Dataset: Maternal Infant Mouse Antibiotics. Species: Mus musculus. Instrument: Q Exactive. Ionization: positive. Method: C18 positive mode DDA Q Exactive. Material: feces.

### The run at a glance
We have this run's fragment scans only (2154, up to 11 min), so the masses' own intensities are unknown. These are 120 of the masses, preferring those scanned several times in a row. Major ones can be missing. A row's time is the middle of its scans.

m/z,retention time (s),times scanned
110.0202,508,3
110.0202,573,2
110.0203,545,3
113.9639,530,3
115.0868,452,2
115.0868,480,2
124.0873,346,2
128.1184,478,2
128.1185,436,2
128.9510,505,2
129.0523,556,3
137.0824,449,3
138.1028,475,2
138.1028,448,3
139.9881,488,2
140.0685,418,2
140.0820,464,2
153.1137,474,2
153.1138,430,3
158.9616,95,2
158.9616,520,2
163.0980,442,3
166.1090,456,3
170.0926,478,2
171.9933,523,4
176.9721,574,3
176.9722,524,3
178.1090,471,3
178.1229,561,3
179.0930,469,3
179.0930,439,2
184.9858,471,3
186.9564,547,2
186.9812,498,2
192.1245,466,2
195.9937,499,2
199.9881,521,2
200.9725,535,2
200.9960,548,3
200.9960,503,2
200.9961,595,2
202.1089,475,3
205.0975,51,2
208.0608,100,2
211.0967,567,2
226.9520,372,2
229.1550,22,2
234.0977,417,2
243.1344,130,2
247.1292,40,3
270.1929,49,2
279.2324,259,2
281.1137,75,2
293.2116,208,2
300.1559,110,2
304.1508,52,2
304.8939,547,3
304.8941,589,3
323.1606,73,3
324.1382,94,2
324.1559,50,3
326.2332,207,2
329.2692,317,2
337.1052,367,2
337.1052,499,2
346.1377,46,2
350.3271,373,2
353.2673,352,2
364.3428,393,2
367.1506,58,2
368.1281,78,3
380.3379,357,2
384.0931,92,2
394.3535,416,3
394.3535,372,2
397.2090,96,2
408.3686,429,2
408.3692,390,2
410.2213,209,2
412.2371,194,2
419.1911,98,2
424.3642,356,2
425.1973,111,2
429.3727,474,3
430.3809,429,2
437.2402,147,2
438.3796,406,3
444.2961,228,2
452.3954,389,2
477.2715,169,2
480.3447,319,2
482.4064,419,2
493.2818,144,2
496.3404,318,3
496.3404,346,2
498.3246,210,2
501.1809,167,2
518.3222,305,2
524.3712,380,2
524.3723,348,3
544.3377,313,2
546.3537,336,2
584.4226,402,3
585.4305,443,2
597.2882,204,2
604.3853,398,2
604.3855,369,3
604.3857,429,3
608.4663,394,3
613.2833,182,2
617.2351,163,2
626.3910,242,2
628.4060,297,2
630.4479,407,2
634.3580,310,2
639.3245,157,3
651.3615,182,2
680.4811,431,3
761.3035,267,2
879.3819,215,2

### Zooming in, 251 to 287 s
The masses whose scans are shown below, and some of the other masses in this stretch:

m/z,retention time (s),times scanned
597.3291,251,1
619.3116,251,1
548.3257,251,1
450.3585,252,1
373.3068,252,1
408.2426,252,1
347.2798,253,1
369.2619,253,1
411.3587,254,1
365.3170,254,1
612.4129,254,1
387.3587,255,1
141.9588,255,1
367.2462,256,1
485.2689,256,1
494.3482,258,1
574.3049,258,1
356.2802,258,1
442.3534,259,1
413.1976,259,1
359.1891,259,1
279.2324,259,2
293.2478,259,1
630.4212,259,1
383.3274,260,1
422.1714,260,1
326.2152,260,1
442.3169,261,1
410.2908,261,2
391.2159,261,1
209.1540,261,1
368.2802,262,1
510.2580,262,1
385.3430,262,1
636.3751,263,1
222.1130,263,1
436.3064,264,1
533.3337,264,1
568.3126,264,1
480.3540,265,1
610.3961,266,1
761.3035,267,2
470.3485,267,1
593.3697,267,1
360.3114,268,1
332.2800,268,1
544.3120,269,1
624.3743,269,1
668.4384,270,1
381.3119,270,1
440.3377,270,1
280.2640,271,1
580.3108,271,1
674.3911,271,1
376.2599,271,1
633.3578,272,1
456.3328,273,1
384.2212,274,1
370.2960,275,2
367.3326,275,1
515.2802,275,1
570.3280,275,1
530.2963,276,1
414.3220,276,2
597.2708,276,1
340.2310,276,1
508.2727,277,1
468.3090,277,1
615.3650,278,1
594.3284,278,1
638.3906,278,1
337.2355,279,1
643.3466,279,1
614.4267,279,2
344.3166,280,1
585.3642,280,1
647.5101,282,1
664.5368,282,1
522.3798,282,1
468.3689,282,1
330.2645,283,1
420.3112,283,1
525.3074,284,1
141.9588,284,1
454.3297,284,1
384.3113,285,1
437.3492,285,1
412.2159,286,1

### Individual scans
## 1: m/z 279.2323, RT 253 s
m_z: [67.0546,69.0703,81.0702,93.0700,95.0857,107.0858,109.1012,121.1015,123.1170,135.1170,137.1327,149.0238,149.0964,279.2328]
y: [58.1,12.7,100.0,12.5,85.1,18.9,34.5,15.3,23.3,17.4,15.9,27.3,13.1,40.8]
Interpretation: Ion formula C18H31O2+; adduct and structure open. (p = 1.00). Class: Fatty Acyls.
Fragment ions:
  67.0546 = C5H7+
  69.0703 = C5H9+
  81.0702 = C6H9+
  93.0700 = C7H9+
  95.0857 = C7H11+
  107.0858 = C8H11+
  109.1012 = C8H13+
  121.1015 = C9H13+
  123.1170 = C9H15+
  135.1170 = C10H15+
  137.1327 = C10H17+
  149.0964 = C10H13O+
  279.2328 = C18H31O2+ (precursor)

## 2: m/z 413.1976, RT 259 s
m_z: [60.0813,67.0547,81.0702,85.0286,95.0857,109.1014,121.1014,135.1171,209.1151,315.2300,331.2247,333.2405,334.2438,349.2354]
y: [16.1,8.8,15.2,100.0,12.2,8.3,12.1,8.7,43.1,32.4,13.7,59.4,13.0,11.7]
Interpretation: Likely formula C19H34O6S ([M+Na]+, ion C19H34NaO6S+). (p = 0.92).
Fragment ions:
  67.0547 = C5H7+
  81.0702 = C6H9+
  85.0286 = C4H5O2+
  95.0857 = C7H11+
  109.1014 = C8H13+
  121.1014 = C9H13+
  135.1171 = C10H15+
  209.1151 = C10H18NaO3+
  315.2300 = C19H32NaO2+ (H2O4S lost)
  331.2247 = C19H32NaO3+ (H2O3S lost)
  333.2405 = C19H34NaO3+ (SO3 lost)
  349.2354 = C19H34NaO4+ (O2S lost)

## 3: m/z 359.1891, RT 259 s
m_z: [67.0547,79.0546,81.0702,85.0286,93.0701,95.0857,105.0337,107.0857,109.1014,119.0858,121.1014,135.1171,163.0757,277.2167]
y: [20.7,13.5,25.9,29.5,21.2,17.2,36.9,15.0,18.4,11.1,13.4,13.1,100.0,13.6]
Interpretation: Candidate ion formulas, none certain: C18H31O5S+ 0.34. Small ions: 135.1171 C10H15+, 121.1014 C9H13+, 119.0858 C9H11+, 109.1014 C8H13+, 107.0857 C8H11+, 95.0857 C7H11+, 93.0701 C7H9+, 85.0286 C4H5O2+, 81.0702 C6H9+, 79.0546 C6H7+, 67.0547 C5H7+.

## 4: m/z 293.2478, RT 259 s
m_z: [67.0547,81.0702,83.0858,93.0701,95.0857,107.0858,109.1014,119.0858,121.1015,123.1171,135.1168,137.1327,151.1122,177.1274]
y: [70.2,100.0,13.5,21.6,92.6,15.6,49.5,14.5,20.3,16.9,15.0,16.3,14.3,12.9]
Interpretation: A weak lead: FA 18:3 methyl ester, C19H32O2, [M+H]+. (p = 0.84).
Fragment ions:
  67.0547 = C5H7+
  81.0702 = C6H9+
  83.0858 = C6H11+
  93.0701 = C7H9+
  95.0857 = C7H11+
  107.0858 = C8H11+
  109.1014 = C8H13+
  119.0858 = C9H11+
  121.1015 = C9H13+
  123.1171 = C9H15+
  135.1168 = C10H15+
  137.1327 = C10H17+
  151.1122 = C10H15O+
  177.1274 = C12H17O+

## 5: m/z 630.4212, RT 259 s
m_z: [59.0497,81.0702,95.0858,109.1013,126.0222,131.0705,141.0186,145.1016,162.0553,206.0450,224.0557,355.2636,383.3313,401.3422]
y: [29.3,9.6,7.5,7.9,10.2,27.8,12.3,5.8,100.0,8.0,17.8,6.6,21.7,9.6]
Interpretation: Ion formula C33H60NO10+; adduct and structure open. A better scan would help confirm this. (p = 0.94).
Fragment ions:
  59.0497 = C3H7O+
  81.0702 = C6H9+
  95.0858 = C7H11+
  109.1013 = C8H13+
  131.0705 = C6H11O3+
  141.0186 = C6H5O4+
  145.1016 = C11H13+
  162.0553 = C9H8NO2+
  206.0450 = C10H8NO4+
  224.0557 = C10H10NO5+
  401.3422 = C27H45O2+

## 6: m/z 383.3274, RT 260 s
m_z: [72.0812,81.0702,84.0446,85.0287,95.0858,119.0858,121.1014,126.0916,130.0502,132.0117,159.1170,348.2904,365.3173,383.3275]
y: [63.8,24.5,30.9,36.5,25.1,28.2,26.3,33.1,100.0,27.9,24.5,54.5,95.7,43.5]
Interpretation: Likely formula C22H42N2O3 ([M+H]+, ion C22H43N2O3+). A better scan would help confirm this. (p = 0.92).
Fragment ions:
  72.0812 = C4H10N+
  81.0702 = C6H9+
  84.0446 = C4H6NO+
  85.0287 = C4H5O2+
  95.0858 = C7H11+
  119.0858 = C9H11+
  121.1014 = C9H13+
  126.0916 = C7H12NO+
  130.0502 = C5H8NO3+
  159.1170 = C12H15+
  348.2904 = C22H38NO2+ (H2O + NH3 lost)
  365.3173 = C22H41N2O2+ (H2O lost)
  383.3275 = C22H43N2O3+ (precursor)

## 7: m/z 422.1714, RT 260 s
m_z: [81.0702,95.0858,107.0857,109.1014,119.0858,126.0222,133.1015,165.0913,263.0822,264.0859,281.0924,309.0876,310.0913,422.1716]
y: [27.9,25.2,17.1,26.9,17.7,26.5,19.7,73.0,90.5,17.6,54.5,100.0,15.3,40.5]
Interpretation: Ion formula probably C23H24N3O5+. (p = 0.55).
Fragment ions:
  81.0702 = C6H9+
  95.0858 = C7H11+
  107.0857 = C8H11+
  109.1014 = C8H13+
  119.0858 = C9H11+
  133.1015 = C10H13+
  165.0913 = C10H13O2+
  263.0822 = C16H11N2O2+
  281.0924 = C16H13N2O3+
  309.0876 = C17H13N2O4+
  422.1716 = C23H24N3O5+ (precursor)

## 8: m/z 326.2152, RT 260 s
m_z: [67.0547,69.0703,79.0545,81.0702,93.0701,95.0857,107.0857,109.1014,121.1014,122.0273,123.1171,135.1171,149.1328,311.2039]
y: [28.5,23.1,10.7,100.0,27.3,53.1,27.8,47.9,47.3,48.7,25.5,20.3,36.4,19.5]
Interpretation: [M+H]+ of C18H31NO2S; best candidate, uncertain: S-farnesylcysteine, CC(C)=CCCC(C)=CCCC(C)=CCSCC(N)C(=O)O. (p = 0.68). Class: Prenol lipids.
Possible structures for C18H31NO2S [M+H]+ (probability):
  S-farnesylcysteine, CC(C)=CCCC(C)=CCCC(C)=CCSCC(N)C(=O)O: 68%
  CC(C)=CCCC(C)=CCCC(C)=CCNC(CS)C(=O)O: 8%
  none of these: 24%
Fragment ions:
  67.0547 = C5H7+
  69.0703 = C5H9+
  79.0545 = C6H7+
  81.0702 = C6H9+
  93.0701 = C7H9+
  95.0857 = C7H11+
  107.0857 = C8H11+
  109.1014 = C8H13+
  121.1014 = C9H13+
  122.0273 = C3H8NO2S+
  123.1171 = C9H15+
  135.1171 = C10H15+
  149.1328 = C11H17+

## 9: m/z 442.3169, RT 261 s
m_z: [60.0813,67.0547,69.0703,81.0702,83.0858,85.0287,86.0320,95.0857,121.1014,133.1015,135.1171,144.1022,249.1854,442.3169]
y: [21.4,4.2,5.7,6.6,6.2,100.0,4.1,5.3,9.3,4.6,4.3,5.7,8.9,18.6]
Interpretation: CAR 17:2;O2, C24H43NO6, [M+H]+; acylcarnitine by its class-specific fragments.
Fragment ions:
  60.0813 = C3H10N+
  67.0547 = C5H7+
  69.0703 = C5H9+
  81.0702 = C6H9+
  83.0858 = C6H11+
  85.0287 = C4H5O2+
  95.0857 = C7H11+
  121.1014 = C9H13+
  133.1015 = C10H13+
  135.1171 = C10H15+
  144.1022 = C7H14NO2+
  249.1854 = C16H25O2+
  442.3169 = C24H44NO6+ (precursor)

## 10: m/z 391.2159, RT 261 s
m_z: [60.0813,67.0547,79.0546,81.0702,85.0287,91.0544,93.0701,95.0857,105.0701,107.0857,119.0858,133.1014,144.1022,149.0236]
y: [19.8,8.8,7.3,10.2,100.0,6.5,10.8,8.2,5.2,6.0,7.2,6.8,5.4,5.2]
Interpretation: Appears at about the same time as scan 2, and together they fit one molecule, C19H34O6S, as [M+Na]+ there and [M+H]+ here. That would make the ion C19H35O6S+.
Fragment ions:
  67.0547 = C5H7+
  79.0546 = C6H7+
  81.0702 = C6H9+
  85.0287 = C4H5O2+
  91.0544 = C7H7+
  93.0701 = C7H9+
  95.0857 = C7H11+
  105.0701 = C8H9+
  107.0857 = C8H11+
  119.0858 = C9H11+
  133.1014 = C10H13+
  149.0236 = C8H5O3+

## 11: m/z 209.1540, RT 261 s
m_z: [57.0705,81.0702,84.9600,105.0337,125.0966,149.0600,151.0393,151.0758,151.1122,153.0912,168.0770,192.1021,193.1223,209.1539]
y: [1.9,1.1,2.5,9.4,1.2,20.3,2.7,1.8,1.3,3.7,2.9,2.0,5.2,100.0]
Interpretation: Ion formula probably C13H21O2+.

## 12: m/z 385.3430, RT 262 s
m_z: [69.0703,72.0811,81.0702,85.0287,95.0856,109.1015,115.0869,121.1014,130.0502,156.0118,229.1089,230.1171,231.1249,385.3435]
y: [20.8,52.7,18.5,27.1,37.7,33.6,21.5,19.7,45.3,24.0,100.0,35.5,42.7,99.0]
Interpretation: Ion formula probably C22H45N2O3+. A better scan would help confirm this. (p = 0.77).
Fragment ions:
  69.0703 = C5H9+
  72.0811 = C4H10N+
  81.0702 = C6H9+
  85.0287 = C4H5O2+
  95.0856 = C7H11+
  109.1015 = C8H13+
  115.0869 = C5H11N2O+
  121.1014 = C9H13+
  130.0502 = C5H8NO3+
  385.3435 = C22H45N2O3+ (precursor)

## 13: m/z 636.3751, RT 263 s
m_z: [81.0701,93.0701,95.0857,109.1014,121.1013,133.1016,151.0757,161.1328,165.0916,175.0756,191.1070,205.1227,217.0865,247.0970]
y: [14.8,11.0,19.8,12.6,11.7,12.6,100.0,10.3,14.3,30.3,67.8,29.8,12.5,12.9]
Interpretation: Likely formula C34H50O10 ([M+NH4]+, ion C34H54NO10+). (p = 0.99).
Fragment ions:
  81.0701 = C6H9+
  93.0701 = C7H9+
  95.0857 = C7H11+
  109.1014 = C8H13+
  121.1013 = C9H13+
  133.1016 = C10H13+
  151.0757 = C9H11O2+
  161.1328 = C12H17+
  165.0916 = C10H13O2+
  175.0756 = C11H11O2+
  191.1070 = C12H15O2+
  205.1227 = C13H17O2+
  217.0865 = C13H13O3+
  247.0970 = C14H15O4+

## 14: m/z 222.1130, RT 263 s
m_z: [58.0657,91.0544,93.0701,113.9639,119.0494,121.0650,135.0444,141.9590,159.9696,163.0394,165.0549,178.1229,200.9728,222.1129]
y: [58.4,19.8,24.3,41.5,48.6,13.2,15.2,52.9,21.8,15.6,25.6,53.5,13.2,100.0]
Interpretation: Ion formula C12H16NO3+; adduct and structure open. (p = 1.00).
Fragment ions:
  58.0657 = C3H8N+
  91.0544 = C7H7+
  93.0701 = C7H9+
  119.0494 = C8H7O+
  121.0650 = C8H9O+
  135.0444 = C8H7O2+ (C4H9NO lost)
  163.0394 = C9H7O3+ (C3H9N lost)
  165.0549 = C9H9O3+ (C3H7N lost)
  178.1229 = C11H16NO+ (CO2 lost)
  222.1129 = C12H16NO3+ (precursor)

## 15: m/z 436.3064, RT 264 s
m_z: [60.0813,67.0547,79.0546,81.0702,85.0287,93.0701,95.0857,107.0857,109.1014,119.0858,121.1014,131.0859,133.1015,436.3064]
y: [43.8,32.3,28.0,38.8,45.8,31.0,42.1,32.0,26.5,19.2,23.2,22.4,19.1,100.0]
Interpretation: Fragments are those of a acylcarnitine. Mass fits CAR 18:4;O, C25H41NO5, as [M+H]+. The places of the oxygens and of any double bond are not determined.
Fragment ions:
  60.0813 = C3H10N+
  67.0547 = C5H7+
  79.0546 = C6H7+
  81.0702 = C6H9+
  85.0287 = C4H5O2+
  93.0701 = C7H9+
  95.0857 = C7H11+
  107.0857 = C8H11+
  109.1014 = C8H13+
  119.0858 = C9H11+
  121.1014 = C9H13+
  131.0859 = C10H11+
  133.1015 = C10H13+
  436.3064 = C25H42NO5+ (precursor)

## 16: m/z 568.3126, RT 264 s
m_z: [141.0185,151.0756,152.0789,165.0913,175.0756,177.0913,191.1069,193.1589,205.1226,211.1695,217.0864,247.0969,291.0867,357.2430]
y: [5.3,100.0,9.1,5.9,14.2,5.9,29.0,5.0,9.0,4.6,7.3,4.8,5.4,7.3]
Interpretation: Likely formula C29H42O10 ([M+NH4]+, ion C29H46NO10+). (p = 0.98).
Fragment ions:
  141.0185 = C6H5O4+
  151.0756 = C9H11O2+
  165.0913 = C10H13O2+
  175.0756 = C11H11O2+
  177.0913 = C11H13O2+
  191.1069 = C12H15O2+
  193.1589 = C13H21O+
  205.1226 = C13H17O2+
  211.1695 = C13H23O2+
  217.0864 = C13H13O3+
  247.0969 = C14H15O4+
  291.0867 = C15H15O6+
  357.2430 = C23H33O3+

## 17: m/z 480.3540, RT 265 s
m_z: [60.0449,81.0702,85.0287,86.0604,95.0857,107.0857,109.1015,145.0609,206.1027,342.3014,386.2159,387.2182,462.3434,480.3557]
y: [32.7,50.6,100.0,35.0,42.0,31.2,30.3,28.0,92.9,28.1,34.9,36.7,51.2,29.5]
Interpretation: Ion formula probably C24H50NO8+. (p = 0.69).
Fragment ions:
  60.0449 = C2H6NO+
  81.0702 = C6H9+
  85.0287 = C4H5O2+
  86.0604 = C4H8NO+
  95.0857 = C7H11+
  107.0857 = C8H11+
  109.1015 = C8H13+
  206.1027 = C8H16NO5+
  342.3014 = C20H40NO3+
  462.3434 = C24H48NO7+ (H2O lost)
  480.3557 = C24H50NO8+ (precursor)

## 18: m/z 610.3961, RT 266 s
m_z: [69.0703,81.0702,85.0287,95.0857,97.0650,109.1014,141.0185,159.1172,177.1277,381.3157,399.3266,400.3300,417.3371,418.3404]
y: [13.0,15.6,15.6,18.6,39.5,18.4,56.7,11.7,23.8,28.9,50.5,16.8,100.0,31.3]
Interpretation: Likely formula C33H52O9 ([M+NH4]+, ion C33H56NO9+). (p = 0.98).
Fragment ions:
  69.0703 = C5H9+
  81.0702 = C6H9+
  85.0287 = C4H5O2+
  95.0857 = C7H11+
  97.0650 = C6H9O+
  109.1014 = C8H13+
  141.0185 = C6H5O4+
  159.1172 = C12H15+
  177.1277 = C12H17O+
  381.3157 = C27H41O+
  399.3266 = C27H43O2+
  417.3371 = C27H45O3+

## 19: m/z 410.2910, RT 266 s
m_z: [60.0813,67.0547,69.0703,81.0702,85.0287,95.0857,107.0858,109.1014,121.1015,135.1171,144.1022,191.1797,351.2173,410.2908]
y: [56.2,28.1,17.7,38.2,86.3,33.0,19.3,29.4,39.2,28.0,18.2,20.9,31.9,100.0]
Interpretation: Lipid: CAR 16:3;O (C23H39NO5, [M+H]+).
Fragment ions:
  60.0813 = C3H10N+
  67.0547 = C5H7+
  69.0703 = C5H9+
  81.0702 = C6H9+
  85.0287 = C4H5O2+
  95.0857 = C7H11+
  107.0858 = C8H11+
  109.1014 = C8H13+
  121.1015 = C9H13+
  135.1171 = C10H15+
  144.1022 = C7H14NO2+
  191.1797 = C14H23+
  351.2173 = C20H31O5+ (C3H9N lost)
  410.2908 = C23H40NO5+ (precursor)

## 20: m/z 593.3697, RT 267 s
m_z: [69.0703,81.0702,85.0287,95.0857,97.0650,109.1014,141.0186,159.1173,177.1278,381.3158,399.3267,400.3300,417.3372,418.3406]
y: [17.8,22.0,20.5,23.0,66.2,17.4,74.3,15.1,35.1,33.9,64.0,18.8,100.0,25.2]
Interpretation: Appears at about the same time as scan 18, and together they fit one molecule, C33H52O9, as [M+NH4]+ there and [M+H]+ here. That would make the ion C33H53O9+.
Fragment ions:
  69.0703 = C5H9+
  81.0702 = C6H9+
  85.0287 = C4H5O2+
  95.0857 = C7H11+
  97.0650 = C6H9O+
  109.1014 = C8H13+
  141.0186 = C6H5O4+
  159.1173 = C12H15+
  177.1278 = C12H17O+
  381.3158 = C27H41O+
  399.3267 = C27H43O2+
  417.3372 = C27H45O3+

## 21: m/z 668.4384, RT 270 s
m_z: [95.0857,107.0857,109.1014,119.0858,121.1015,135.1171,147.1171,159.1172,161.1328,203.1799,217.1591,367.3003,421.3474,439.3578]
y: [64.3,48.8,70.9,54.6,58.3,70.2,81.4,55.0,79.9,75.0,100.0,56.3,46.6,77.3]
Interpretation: Likely formula C36H58O10 ([M+NH4]+, ion C36H62NO10+). (p = 0.98).
Fragment ions:
  95.0857 = C7H11+
  107.0857 = C8H11+
  109.1014 = C8H13+
  119.0858 = C9H11+
  121.1015 = C9H13+
  135.1171 = C10H15+
  147.1171 = C11H15+
  159.1172 = C12H15+
  161.1328 = C12H17+
  203.1799 = C15H23+
  217.1591 = C15H21O+
  367.3003 = C26H39O+
  439.3578 = C30H47O2+

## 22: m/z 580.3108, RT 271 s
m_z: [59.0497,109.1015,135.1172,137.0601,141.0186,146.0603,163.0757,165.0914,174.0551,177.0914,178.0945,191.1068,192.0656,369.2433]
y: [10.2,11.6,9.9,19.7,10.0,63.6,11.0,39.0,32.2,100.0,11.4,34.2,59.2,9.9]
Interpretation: Candidate ion formulas, none certain: C30H46NO10+ 0.22. Small ions: 165.0914 C10H13O2+, 141.0186 C6H5O4+, 137.0601 C8H9O2+, 135.1172 C10H15+, 109.1015 C8H13+, 59.0497 C3H7O+.

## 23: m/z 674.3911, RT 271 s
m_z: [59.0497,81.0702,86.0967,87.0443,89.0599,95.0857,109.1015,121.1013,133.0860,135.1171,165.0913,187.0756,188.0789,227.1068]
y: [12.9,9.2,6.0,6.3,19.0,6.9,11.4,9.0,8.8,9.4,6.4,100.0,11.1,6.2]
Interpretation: Candidate ion formulas, none certain: C37H56NO10+ 0.75. If C37H56NO10+: fragments: 227.1068 C15H15O2+, 187.0756 C12H11O2+, 165.0913 C10H13O2+, 135.1171 C10H15+, 121.1013 C9H13+, 109.1015 C8H13+, 95.0857 C7H11+, 87.0443 C4H7O2+, 81.0702 C6H9+, 59.0497 C3H7O+.

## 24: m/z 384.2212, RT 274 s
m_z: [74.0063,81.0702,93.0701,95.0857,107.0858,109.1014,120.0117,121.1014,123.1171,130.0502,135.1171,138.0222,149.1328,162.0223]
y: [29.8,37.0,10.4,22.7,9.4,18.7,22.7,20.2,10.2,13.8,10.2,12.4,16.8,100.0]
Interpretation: Likely formula C20H33NO4S ([M+H]+, ion C20H34NO4S+). (p = 0.95).
Fragment ions:
  74.0063 = C2H4NS+
  81.0702 = C6H9+
  93.0701 = C7H9+
  95.0857 = C7H11+
  107.0858 = C8H11+
  109.1014 = C8H13+
  120.0117 = C3H6NO2S+
  121.1014 = C9H13+
  123.1171 = C9H15+
  130.0502 = C5H8NO3+
  135.1171 = C10H15+
  138.0222 = C3H8NO3S+
  149.1328 = C11H17+
  162.0223 = C5H8NO3S+

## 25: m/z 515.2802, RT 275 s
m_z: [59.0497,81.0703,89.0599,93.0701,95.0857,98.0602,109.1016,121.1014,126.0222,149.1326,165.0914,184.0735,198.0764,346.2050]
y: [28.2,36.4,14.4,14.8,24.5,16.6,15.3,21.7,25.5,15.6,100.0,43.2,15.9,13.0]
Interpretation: Small ions: 165.0914 C10H13O2+, 149.1326 C11H17+, 121.1014 C9H13+, 109.1016 C8H13+, 98.0602 C5H8NO+, 95.0857 C7H11+, 93.0701 C7H9+, 89.0599 C4H9O2+, 81.0703 C6H9+, 59.0497 C3H7O+.

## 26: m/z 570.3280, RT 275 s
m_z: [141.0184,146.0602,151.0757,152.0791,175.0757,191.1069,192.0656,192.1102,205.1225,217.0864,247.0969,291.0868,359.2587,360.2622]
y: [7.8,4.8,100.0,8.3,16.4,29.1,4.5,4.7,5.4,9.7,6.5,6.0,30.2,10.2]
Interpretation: Likely formula C29H44O10 ([M+NH4]+, ion C29H48NO10+). (p = 0.94).
Fragment ions:
  141.0184 = C6H5O4+
  151.0757 = C9H11O2+
  175.0757 = C11H11O2+
  191.1069 = C12H15O2+
  192.0656 = C10H10NO3+
  205.1225 = C13H17O2+
  217.0864 = C13H13O3+
  247.0969 = C14H15O4+
  291.0868 = C15H15O6+
  359.2587 = C23H35O3+

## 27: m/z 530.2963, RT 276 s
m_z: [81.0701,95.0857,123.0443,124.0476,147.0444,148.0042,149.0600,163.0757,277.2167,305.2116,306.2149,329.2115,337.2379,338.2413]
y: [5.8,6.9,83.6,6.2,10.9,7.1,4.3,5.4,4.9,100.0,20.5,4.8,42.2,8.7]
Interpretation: Likely formula C26H40O10 ([M+NH4]+, ion C26H44NO10+). (p = 0.97).
Possible structures for C26H40O10 [M+NH4]+ (probability):
  COC(=O)CCCCCCCCCCCCc1cc(O)cc(OC2OC(C(=O)O)C(O)C(O)C2O)c1 (in silico): 14%
  none of these: 86%
Fragment ions:
  81.0701 = C6H9+
  95.0857 = C7H11+
  123.0443 = C7H7O2+
  147.0444 = C9H7O2+
  149.0600 = C9H9O2+
  163.0757 = C10H11O2+
  277.2167 = C18H29O2+
  305.2116 = C19H29O3+
  337.2379 = C20H33O4+

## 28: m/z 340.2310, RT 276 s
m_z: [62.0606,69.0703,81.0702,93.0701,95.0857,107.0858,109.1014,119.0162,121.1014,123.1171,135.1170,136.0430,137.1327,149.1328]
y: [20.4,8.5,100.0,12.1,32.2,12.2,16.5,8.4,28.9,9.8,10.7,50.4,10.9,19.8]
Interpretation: [M+H]+ of C19H33NO2S, probably S-[(2E,6E)-farnesyl]-cysteine methyl ester, COC(=O)C(N)CSCC=C(C)CCC=C(C)CCC=C(C)C. (p = 0.75).
Possible structures for C19H33NO2S [M+H]+ (probability):
  S-[(2E,6E)-farnesyl]-cysteine methyl ester, COC(=O)C(N)CSCC=C(C)CCC=C(C)CCC=C(C)C: 75%
  none of these: 25%
Fragment ions:
  62.0606 = C2H8NO+
  69.0703 = C5H9+ (piece *CC=C(C)C)
  81.0702 = C6H9+
  93.0701 = C7H9+
  95.0857 = C7H11+
  107.0858 = C8H11+
  109.1014 = C8H13+
  119.0162 = C4H7O2S+
  121.1014 = C9H13+
  123.1171 = C9H15+ (piece *C=C(C)CCC=C(C)C)
  135.1170 = C10H15+
  136.0430 = C4H10NO2S+ (piece *SCC(N)C(=O)OC)
  137.1327 = C10H17+ (piece *CC=C(C)CCC=C(C)C)
  149.1328 = C11H17+

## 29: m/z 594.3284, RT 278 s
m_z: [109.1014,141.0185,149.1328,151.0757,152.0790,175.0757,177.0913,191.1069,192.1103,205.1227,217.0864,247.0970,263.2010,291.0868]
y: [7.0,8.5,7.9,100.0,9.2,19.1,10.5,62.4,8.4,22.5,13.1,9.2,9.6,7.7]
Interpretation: Likely formula C31H44O10 ([M+NH4]+, ion C31H48NO10+). (p = 0.98).
Fragment ions:
  109.1014 = C8H13+
  141.0185 = C6H5O4+
  149.1328 = C11H17+
  151.0757 = C9H11O2+
  175.0757 = C11H11O2+
  177.0913 = C11H13O2+
  191.1069 = C12H15O2+
  205.1227 = C13H17O2+
  217.0864 = C13H13O3+
  247.0970 = C14H15O4+
  263.2010 = C17H27O2+
  291.0868 = C15H15O6+

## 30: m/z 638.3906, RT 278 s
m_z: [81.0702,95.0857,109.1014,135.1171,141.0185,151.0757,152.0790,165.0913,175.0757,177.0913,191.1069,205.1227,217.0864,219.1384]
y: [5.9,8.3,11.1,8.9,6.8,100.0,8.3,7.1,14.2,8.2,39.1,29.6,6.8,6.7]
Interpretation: Likely formula C34H52O10 ([M+NH4]+, ion C34H56NO10+). (p = 0.98). Class: Prenol lipids.
Fragment ions:
  81.0702 = C6H9+
  95.0857 = C7H11+
  109.1014 = C8H13+
  135.1171 = C10H15+
  141.0185 = C6H5O4+
  151.0757 = C9H11O2+
  165.0913 = C10H13O2+
  175.0757 = C11H11O2+
  177.0913 = C11H13O2+
  191.1069 = C12H15O2+
  205.1227 = C13H17O2+
  217.0864 = C13H13O3+
  219.1384 = C14H19O2+

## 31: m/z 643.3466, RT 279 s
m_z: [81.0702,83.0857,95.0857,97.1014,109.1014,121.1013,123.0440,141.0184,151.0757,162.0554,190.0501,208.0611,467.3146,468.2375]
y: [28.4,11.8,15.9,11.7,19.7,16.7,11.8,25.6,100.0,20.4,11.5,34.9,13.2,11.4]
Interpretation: Elutes with scan 30, and the two masses fit one molecule, C34H52O10, as [M+NH4]+ there and [M+Na]+ here. That would make the ion C34H52NaO10+.
Fragment ions:
  81.0702 = C6H9+
  83.0857 = C6H11+
  95.0857 = C7H11+
  97.1014 = C7H13+
  109.1014 = C8H13+
  121.1013 = C9H13+
  123.0440 = C7H7O2+
  141.0184 = C6H5O4+
  151.0757 = C9H11O2+
  467.3146 = C28H44NaO4+
  468.2375 = C24H36O9+•

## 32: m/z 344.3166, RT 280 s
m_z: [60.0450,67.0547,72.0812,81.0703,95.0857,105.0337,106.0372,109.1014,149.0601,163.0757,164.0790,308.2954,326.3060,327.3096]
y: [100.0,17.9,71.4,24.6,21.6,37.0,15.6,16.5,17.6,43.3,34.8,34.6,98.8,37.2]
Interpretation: Likely formula C20H41NO3 ([M+H]+, ion C20H42NO3+). (p = 1.00).
Fragment ions:
  60.0450 = C2H6NO+
  67.0547 = C5H7+
  72.0812 = C4H10N+
  81.0703 = C6H9+
  95.0857 = C7H11+
  109.1014 = C8H13+
  308.2954 = C20H38NO+ (2 H2O lost)
  326.3060 = C20H40NO2+ (H2O lost)

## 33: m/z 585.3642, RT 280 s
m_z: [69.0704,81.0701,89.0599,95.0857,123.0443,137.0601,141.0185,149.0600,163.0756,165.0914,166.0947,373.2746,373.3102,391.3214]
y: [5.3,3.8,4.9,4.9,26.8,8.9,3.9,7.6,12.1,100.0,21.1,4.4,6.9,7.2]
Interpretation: Likely formula C31H52O10 ([M+H]+, ion C31H53O10+). (p = 0.95).
Fragment ions:
  69.0704 = C5H9+
  89.0599 = C4H9O2+
  95.0857 = C7H11+
  123.0443 = C7H7O2+
  137.0601 = C8H9O2+
  149.0600 = C9H9O2+
  163.0756 = C10H11O2+
  165.0914 = C10H13O2+
  373.2746 = C24H37O3+
  373.3102 = C25H41O2+
  391.3214 = C25H43O3+

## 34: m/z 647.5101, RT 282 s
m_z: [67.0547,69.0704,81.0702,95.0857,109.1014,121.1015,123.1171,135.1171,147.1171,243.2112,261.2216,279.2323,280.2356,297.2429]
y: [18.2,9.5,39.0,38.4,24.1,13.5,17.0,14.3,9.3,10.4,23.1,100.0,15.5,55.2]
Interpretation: Ion formula C36H71O9+; adduct and structure open. This ion alone may not settle the call. (p = 0.97).
Fragment ions:
  67.0547 = C5H7+
  69.0704 = C5H9+
  81.0702 = C6H9+
  95.0857 = C7H11+
  109.1014 = C8H13+
  121.1015 = C9H13+
  123.1171 = C9H15+
  135.1171 = C10H15+
  147.1171 = C11H15+
  243.2112 = C18H27+
  261.2216 = C18H29O+
  279.2323 = C18H31O2+
  297.2429 = C18H33O3+

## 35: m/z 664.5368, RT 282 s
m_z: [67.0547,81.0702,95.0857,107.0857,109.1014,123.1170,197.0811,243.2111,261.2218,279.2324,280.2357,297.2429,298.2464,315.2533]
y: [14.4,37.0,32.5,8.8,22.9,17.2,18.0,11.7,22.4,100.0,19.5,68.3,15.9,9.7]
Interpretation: Likely formula C36H70O9 ([M+NH4]+, ion C36H74NO9+). (p = 0.93).
Fragment ions:
  67.0547 = C5H7+
  81.0702 = C6H9+
  95.0857 = C7H11+
  107.0857 = C8H11+
  109.1014 = C8H13+
  123.1170 = C9H15+
  197.0811 = C10H13O4+
  243.2111 = C18H27+
  261.2218 = C18H29O+
  279.2324 = C18H31O2+
  297.2429 = C18H33O3+
  315.2533 = C18H35O4+

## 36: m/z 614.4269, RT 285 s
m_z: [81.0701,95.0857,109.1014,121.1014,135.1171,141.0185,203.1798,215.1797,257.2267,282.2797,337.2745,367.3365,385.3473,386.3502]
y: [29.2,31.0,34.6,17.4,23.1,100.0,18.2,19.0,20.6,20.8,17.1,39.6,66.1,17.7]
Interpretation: Ion formula C33H60NO9+; adduct and structure open. (p = 0.99).
Fragment ions:
  81.0701 = C6H9+
  95.0857 = C7H11+
  109.1014 = C8H13+
  121.1014 = C9H13+
  135.1171 = C10H15+
  141.0185 = C6H5O4+
  203.1798 = C15H23+
  215.1797 = C16H23+
  257.2267 = C19H29+
  282.2797 = C18H36NO+
  337.2745 = C21H37O3+
  385.3473 = C27H45O+

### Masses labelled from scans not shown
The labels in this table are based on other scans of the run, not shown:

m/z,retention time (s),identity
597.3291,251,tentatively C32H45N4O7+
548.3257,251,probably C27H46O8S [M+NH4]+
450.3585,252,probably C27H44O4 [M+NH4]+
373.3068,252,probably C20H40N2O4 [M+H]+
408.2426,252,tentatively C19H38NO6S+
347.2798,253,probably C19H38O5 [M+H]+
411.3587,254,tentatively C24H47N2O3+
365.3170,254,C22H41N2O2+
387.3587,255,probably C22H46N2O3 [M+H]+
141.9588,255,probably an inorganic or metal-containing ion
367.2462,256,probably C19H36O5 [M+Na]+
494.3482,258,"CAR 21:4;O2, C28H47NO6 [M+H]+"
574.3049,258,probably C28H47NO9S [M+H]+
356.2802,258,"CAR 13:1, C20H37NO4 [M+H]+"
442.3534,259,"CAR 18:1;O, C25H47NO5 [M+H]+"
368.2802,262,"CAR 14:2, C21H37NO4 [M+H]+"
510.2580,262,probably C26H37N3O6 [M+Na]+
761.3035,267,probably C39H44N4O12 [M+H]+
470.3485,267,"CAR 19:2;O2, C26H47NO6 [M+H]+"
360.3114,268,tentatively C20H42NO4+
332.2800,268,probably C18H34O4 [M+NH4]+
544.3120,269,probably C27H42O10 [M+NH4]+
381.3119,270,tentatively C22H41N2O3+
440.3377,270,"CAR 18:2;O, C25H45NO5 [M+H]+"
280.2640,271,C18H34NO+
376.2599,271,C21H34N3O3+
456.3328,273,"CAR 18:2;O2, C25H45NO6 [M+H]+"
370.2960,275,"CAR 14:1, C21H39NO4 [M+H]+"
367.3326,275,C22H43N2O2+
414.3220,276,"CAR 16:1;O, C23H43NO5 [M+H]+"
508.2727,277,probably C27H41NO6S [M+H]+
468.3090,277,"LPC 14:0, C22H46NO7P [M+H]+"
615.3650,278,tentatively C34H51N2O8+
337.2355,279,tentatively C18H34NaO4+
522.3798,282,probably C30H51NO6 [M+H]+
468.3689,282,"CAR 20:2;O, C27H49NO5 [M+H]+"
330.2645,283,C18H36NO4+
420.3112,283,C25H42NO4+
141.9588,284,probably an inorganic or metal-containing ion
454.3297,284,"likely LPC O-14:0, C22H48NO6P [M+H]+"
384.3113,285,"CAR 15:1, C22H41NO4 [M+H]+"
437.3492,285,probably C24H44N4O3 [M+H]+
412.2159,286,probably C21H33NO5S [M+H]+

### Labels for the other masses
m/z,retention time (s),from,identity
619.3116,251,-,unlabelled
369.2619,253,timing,probably [M+Na]+ of the molecule that gives 347.2798 (C19H38O5)
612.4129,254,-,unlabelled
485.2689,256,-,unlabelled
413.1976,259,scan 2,probably C19H34O6S [M+Na]+
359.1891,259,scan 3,unlabelled
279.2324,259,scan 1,C18H31O2+
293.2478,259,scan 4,"tentatively FA 18:3 methyl ester, C19H32O2 [M+H]+"
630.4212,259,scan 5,probably C33H60NO10+
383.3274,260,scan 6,probably C22H42N2O3 [M+H]+
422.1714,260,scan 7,tentatively C23H24N3O5+
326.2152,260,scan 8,"tentatively S-farnesylcysteine, C18H31NO2S [M+H]+"
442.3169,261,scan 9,"CAR 17:2;O2, C24H43NO6 [M+H]+"
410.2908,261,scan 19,"CAR 16:3;O, C23H39NO5 [M+H]+"
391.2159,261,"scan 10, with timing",probably [M+H]+ of the molecule that gives 413.1976 (C19H34O6S)
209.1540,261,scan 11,tentatively C13H21O2+
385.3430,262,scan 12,tentatively C22H45N2O3+
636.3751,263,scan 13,probably C34H50O10 [M+NH4]+
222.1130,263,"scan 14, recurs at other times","C12H16NO3+ (perhaps background, or a peak's tail)"
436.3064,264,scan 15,"CAR 18:4;O, C25H41NO5 [M+H]+"
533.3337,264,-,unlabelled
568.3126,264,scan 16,probably C29H42O10 [M+NH4]+
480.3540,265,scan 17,tentatively C24H50NO8+
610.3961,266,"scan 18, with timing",probably [M+NH4]+ of the molecule that gives 593.3697 (C33H52O9)
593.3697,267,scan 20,probably C33H52O9 [M+H]+
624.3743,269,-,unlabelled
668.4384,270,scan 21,probably C36H58O10 [M+NH4]+
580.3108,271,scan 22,unlabelled
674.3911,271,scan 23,unlabelled
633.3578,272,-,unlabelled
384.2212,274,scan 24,probably C20H33NO4S [M+H]+
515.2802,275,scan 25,unlabelled
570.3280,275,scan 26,probably C29H44O10 [M+NH4]+
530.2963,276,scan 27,probably C26H40O10 [M+NH4]+
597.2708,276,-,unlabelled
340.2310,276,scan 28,"likely S-[(2E,6E)-farnesyl]-cysteine methyl ester, C19H33NO2S [M+H]+"
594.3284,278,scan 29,probably C31H44O10 [M+NH4]+
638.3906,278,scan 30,probably C34H52O10 [M+NH4]+
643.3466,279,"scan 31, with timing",probably [M+Na]+ of the molecule that gives 638.3906 (C34H52O10)
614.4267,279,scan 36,C33H60NO9+
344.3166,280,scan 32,probably C20H41NO3 [M+H]+
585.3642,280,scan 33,probably C31H52O10 [M+H]+
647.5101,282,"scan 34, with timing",probably [M+H]+ of the molecule that gives 664.5368 (C36H70O9)
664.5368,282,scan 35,probably C36H70O9 [M+NH4]+
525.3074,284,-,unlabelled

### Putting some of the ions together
- At 253 s, 2 masses probably come from one molecule, C19H38O5: 347.2798 [M+H]+ and 369.2619 [M+Na]+.
- At 259 s, 2 masses probably come from one molecule, C19H34O6S: 413.1976 [M+Na]+ and 391.2159 [M+H]+.
- At 267 s, 2 masses probably come from one molecule, C33H52O9: 593.3697 [M+H]+ and 610.3961 [M+NH4]+.
- At 278 s, 2 masses probably come from one molecule, C34H52O10: 638.3906 [M+NH4]+ and 643.3466 [M+Na]+.
- At 282 s, 2 masses probably come from one molecule, C36H70O9: 664.5368 [M+NH4]+ and 647.5101 [M+H]+.